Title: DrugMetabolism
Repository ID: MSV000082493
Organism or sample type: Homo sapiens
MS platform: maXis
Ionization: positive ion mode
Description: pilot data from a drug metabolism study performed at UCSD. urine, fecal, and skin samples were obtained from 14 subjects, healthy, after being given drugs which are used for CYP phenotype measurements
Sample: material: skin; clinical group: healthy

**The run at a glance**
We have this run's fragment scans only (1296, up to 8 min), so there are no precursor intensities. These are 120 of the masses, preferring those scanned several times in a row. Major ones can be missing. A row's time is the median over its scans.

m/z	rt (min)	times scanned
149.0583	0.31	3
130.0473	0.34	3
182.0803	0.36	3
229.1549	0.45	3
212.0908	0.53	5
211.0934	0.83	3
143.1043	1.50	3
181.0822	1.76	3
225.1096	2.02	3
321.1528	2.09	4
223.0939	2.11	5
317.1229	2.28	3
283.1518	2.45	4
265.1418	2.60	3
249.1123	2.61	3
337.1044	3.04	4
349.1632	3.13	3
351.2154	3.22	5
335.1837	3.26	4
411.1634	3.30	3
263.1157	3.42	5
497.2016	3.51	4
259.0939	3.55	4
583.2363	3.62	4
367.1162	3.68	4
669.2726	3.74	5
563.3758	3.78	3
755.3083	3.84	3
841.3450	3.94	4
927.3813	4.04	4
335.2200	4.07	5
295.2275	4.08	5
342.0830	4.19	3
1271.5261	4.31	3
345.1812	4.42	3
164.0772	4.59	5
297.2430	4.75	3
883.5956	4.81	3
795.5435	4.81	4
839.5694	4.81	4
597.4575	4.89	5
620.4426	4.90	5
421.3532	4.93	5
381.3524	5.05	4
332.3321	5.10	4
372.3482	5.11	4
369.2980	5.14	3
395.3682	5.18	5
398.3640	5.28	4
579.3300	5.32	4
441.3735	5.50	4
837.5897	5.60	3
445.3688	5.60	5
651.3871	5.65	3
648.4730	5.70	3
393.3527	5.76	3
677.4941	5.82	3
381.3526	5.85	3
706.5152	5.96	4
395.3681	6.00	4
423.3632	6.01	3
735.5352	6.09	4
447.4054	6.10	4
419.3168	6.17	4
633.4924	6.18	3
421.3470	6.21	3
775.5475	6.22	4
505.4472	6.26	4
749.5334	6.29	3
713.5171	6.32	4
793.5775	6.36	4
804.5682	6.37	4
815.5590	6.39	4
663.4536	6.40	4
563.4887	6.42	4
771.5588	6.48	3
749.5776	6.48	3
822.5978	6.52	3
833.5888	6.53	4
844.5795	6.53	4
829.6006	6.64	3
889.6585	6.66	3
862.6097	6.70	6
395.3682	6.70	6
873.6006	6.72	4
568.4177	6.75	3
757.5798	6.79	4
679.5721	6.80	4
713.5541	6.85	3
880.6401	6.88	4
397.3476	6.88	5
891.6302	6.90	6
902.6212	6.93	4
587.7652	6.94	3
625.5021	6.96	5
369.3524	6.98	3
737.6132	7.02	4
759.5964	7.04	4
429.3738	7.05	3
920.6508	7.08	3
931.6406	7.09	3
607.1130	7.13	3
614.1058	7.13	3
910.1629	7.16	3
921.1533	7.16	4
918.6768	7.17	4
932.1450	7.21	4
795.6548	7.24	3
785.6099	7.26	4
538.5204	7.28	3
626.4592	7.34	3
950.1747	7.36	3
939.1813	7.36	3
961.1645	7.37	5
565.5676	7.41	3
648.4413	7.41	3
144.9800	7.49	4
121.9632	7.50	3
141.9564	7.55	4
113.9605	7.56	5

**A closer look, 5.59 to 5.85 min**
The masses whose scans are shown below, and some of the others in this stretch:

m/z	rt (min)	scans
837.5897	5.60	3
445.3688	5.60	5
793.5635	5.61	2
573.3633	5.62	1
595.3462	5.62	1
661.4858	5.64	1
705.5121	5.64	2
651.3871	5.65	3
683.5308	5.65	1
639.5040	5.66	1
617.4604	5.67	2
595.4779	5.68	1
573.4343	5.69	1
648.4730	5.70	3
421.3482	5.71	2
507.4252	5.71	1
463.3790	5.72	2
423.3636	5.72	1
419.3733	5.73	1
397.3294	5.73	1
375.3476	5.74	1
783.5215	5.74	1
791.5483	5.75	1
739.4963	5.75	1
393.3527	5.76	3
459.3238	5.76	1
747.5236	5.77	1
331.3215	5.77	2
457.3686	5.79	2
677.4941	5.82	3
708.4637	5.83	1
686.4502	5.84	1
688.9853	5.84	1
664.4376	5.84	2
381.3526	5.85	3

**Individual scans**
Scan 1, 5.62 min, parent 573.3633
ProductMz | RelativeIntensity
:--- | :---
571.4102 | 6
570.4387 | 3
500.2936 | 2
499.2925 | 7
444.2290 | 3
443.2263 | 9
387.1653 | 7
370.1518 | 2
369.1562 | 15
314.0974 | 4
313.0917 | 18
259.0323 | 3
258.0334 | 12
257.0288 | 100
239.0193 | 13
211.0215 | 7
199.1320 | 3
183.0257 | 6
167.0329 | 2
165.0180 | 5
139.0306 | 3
Ion C30H53O10+, likely [M+H]+ of C30H52O10; structure open.
Fragment ions: 165.0180 C8H5O4+; 211.0215 C9H7O6+; 239.0193 C10H7O7+; 257.0288 C10H9O8+; 313.0917 C14H17O8+; 387.1653 C18H27O9+; 443.2263 C22H35O9+; 499.2925 C26H43O9+ (C4H10O lost)

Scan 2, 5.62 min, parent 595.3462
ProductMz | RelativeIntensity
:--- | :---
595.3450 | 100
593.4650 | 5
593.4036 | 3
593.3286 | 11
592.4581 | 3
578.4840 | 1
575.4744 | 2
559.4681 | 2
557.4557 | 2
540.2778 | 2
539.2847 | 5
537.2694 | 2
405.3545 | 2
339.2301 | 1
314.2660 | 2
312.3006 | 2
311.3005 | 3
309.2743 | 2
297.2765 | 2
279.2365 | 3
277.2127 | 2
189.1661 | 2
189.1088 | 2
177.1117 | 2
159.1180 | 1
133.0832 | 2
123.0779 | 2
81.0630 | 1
Elutes with scan 1, and together they fit one molecule, C30H52O10, as [M+H]+ there and [M+Na]+ here. That would make the ion C30H52NaO10+.

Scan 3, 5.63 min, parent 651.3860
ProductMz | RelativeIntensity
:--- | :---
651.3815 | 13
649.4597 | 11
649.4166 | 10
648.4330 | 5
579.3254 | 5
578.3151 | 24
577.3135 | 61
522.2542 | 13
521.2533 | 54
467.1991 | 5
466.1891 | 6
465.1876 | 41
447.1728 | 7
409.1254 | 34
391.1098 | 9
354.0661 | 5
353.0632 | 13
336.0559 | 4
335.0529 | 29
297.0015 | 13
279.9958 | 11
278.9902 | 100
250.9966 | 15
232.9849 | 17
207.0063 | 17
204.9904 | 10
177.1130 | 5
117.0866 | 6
Formula candidates: C37H56NaO8+ 0.11.

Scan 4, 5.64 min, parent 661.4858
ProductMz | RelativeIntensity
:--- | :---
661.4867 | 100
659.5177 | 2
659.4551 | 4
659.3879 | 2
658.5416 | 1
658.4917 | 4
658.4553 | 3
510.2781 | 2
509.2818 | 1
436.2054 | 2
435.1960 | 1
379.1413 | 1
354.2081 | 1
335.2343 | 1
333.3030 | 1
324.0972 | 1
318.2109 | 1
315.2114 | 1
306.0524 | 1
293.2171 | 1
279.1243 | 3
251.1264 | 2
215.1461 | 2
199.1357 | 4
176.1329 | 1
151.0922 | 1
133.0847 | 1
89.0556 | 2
Composition C34H70NaO10+; not identified further. Another ion of the same compound would help confirm this.

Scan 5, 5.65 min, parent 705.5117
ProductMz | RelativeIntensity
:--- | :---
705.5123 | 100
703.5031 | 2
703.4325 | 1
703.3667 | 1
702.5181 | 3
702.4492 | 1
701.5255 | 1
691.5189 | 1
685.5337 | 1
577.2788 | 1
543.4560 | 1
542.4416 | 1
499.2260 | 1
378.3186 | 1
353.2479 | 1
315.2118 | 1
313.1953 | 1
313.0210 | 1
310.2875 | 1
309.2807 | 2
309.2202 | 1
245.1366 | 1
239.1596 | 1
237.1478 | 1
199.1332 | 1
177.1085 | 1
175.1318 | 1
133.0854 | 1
Tentative composition C36H74NaO11+. Another ion of the same compound would help confirm this.

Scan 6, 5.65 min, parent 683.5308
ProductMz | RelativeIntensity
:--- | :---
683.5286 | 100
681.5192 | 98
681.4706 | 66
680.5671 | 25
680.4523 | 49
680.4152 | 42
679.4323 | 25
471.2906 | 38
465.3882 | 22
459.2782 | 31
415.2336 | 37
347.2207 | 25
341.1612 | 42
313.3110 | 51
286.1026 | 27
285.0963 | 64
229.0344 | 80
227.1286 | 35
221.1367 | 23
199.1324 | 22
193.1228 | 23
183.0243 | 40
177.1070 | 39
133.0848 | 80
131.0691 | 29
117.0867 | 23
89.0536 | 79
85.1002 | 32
Ion C36H75O11+, likely [M+H]+ of C36H74O11; structure open.

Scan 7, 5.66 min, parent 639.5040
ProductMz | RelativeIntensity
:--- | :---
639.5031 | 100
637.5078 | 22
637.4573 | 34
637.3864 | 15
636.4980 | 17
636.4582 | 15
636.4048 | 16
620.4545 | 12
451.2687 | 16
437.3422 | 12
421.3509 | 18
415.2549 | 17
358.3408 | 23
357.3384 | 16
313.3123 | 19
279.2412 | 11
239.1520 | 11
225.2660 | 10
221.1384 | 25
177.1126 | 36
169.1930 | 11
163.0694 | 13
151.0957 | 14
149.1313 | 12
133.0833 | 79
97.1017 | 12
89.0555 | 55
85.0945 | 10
Tentative composition C34H71O10+.

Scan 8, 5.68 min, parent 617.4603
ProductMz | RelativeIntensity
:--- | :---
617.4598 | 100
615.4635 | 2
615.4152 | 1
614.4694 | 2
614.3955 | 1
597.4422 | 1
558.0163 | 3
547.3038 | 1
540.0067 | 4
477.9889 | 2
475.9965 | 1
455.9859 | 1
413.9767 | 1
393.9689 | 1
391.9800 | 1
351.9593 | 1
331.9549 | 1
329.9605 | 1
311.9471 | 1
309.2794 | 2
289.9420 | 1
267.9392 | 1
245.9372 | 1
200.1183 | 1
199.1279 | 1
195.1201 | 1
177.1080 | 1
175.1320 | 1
Tentative composition C32H66NaO9+. Another ion of the same compound would help confirm this.

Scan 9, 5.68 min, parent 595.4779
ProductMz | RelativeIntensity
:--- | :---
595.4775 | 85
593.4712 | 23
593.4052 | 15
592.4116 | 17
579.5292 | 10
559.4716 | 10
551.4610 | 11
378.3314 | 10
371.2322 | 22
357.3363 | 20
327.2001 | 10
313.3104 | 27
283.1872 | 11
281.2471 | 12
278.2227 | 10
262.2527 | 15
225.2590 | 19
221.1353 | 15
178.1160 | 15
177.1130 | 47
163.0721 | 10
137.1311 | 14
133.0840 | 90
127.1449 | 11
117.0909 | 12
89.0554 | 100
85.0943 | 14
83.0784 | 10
Ion C32H67O9+, likely [M+H]+ of C32H66O9; structure open.

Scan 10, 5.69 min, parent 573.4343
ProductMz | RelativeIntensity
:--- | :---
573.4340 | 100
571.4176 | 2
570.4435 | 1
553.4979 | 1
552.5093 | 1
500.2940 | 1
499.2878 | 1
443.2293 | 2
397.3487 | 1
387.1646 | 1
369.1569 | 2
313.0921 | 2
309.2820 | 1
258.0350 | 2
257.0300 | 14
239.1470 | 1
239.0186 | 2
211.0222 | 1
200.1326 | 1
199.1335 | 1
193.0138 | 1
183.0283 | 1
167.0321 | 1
Composition C30H62NaO8+; not identified further. Another ion of the same compound would help confirm this.

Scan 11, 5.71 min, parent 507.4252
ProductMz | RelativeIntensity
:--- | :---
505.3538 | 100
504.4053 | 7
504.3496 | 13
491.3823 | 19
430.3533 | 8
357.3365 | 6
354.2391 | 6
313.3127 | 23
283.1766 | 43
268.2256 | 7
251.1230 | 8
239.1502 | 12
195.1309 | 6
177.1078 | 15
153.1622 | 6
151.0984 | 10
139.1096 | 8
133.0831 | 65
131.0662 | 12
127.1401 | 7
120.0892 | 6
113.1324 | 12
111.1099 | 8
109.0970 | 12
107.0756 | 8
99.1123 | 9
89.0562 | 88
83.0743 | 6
Low-mass fragments fit 153.1622 C11H21+, 113.1324 C8H17+.

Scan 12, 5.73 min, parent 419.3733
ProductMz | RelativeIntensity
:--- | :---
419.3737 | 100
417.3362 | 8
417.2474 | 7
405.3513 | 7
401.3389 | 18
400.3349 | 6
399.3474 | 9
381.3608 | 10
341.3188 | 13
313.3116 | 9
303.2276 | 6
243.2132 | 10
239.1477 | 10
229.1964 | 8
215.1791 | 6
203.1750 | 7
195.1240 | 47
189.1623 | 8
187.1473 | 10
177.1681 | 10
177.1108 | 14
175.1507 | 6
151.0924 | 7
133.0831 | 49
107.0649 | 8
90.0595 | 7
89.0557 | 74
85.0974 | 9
Tentative composition C24H51O5+.

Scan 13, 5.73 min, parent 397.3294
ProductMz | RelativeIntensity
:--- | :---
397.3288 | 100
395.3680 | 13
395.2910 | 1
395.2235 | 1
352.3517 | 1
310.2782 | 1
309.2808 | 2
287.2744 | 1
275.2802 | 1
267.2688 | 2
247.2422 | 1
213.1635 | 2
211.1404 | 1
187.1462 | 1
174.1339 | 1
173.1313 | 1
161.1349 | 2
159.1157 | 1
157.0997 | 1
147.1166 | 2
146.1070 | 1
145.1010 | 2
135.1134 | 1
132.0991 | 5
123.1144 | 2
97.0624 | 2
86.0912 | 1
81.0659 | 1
Low-mass fragments fit 147.1166 C11H15+, 145.1010 C11H13+.

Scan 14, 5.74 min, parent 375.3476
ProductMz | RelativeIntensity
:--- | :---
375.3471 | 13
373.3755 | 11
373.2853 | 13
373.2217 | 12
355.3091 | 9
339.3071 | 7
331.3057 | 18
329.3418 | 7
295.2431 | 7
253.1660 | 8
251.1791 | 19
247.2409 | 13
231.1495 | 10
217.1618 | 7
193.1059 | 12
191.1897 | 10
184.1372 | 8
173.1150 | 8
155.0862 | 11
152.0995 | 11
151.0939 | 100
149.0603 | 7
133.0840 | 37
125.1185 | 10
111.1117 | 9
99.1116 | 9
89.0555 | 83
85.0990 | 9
Ion C22H47O4+, likely [M+H]+ of C22H46O4; structure open. Much of the strong signal is not assigned to this ion.

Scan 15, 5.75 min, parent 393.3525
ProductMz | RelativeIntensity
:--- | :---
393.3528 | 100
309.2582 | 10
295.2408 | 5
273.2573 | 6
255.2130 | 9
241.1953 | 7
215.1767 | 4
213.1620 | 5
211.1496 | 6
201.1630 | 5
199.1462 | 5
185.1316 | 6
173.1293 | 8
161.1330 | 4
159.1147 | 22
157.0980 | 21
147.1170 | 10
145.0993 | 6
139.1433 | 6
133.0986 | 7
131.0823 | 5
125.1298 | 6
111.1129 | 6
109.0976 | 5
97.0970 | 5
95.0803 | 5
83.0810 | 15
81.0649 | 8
Composition C29H45+; not identified further. A better scan would help confirm this.

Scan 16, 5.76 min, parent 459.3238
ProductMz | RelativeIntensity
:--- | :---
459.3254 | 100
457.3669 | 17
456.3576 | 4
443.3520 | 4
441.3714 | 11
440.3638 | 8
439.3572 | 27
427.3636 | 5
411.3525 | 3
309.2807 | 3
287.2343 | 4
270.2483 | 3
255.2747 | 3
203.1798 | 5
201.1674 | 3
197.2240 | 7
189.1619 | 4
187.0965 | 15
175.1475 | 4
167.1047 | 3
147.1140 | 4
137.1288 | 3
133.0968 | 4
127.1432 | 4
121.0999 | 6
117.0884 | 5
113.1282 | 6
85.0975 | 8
Tentative composition C30H44NaO2+. Another ion of the same compound would help confirm this.

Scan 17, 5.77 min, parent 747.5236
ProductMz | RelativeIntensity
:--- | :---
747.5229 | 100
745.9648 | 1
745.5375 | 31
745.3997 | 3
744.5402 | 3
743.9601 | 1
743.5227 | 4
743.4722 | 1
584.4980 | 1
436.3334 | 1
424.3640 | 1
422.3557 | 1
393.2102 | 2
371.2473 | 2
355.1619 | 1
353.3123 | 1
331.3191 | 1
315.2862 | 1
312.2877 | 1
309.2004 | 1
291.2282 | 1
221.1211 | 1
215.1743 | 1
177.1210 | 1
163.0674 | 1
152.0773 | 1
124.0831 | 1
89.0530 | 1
Tentative composition C38H76NaO12+. Another ion of the same compound would help confirm this.

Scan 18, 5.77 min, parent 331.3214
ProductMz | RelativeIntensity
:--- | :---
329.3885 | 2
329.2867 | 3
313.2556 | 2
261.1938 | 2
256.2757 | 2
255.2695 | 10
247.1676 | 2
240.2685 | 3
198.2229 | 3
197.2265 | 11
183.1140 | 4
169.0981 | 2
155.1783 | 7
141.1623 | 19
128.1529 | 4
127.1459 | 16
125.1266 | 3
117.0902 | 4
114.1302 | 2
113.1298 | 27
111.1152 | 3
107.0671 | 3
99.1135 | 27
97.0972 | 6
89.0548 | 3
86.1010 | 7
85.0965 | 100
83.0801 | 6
Low-mass fragments fit 155.1783 C11H23+, 141.1623 C10H21+, 127.1459 C9H19+.

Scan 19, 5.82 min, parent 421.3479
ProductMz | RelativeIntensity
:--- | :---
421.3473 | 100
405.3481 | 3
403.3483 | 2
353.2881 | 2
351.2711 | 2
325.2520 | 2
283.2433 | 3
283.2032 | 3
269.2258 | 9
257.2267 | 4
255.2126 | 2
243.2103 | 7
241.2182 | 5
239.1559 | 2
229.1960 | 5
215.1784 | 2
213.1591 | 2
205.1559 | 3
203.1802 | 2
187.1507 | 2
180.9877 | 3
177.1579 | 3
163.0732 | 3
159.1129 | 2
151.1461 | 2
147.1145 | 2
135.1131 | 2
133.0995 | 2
Tentative composition C30H45O+. A better scan would help confirm this.
Fragment ions: 133.0995 C10H13+; 147.1145 C11H15+; 151.1461 C11H19+; 203.1802 C15H23+; 205.1559 C14H21O+; 215.1784 C16H23+; 229.1960 C17H25+; 243.2103 C18H27+; 257.2267 C19H29+; 269.2258 C20H29+; 283.2032 C20H27O+; 283.2433 C21H31+; 325.2520 C23H33O+ (C7H12 lost); 421.3473 C30H45O+ precursor

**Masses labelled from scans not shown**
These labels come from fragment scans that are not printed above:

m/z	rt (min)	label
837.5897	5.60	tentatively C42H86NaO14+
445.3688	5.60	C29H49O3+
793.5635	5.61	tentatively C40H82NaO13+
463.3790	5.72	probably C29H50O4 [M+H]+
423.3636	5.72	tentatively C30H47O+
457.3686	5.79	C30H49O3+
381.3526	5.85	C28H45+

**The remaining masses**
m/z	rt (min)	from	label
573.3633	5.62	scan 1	probably C30H52O10 [M+H]+
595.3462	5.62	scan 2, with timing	probably [M+Na]+ of the molecule that gives 573.3633 (C30H52O10)
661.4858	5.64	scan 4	probably C34H70NaO10+
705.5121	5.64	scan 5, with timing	probably [M+Na]+ of the molecule that gives 683.5308 (C36H74O11)
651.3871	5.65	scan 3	no label
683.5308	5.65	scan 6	probably C36H74O11 [M+H]+
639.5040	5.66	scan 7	tentatively C34H71O10+
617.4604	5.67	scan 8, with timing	probably [M+Na]+ of the molecule that gives 595.4779 (C32H66O9)
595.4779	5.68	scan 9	probably C32H66O9 [M+H]+
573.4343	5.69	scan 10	probably C30H62NaO8+
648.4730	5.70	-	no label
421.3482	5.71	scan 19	tentatively C30H45O+
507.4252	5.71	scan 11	no label
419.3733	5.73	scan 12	tentatively C24H51O5+
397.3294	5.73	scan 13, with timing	probably [M+Na]+ of the molecule that gives 375.3476 (C22H46O4)
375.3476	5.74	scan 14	probably C22H46O4 [M+H]+ (the spectrum may be mixed)
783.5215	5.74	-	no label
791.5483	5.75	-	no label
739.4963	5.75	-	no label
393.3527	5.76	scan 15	probably C29H45+
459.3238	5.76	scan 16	tentatively C30H44NaO2+
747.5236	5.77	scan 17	tentatively C38H76NaO12+
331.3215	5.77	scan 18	no label
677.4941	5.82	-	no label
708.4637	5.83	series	likely an ethoxylated polymer, in a series with steps of C2H4O
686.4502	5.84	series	likely an ethoxylated polymer, in a series with steps of C2H4O
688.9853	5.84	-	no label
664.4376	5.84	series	likely an ethoxylated polymer, in a series with steps of C2H4O

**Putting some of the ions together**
- At 5.62 min, 2 masses probably come from one molecule, C30H52O10: 573.3633 [M+H]+ and 595.3462 [M+Na]+.
- At 5.65 min, 2 masses probably come from one molecule, C36H74O11: 683.5308 [M+H]+ and 705.5121 [M+Na]+.
- At 5.68 min, 2 masses probably come from one molecule, C32H66O9: 595.4779 [M+H]+ and 617.4604 [M+Na]+.
- At 5.74 min, 2 masses probably come from one molecule, C22H46O4: 375.3476 [M+H]+ and 397.3294 [M+Na]+.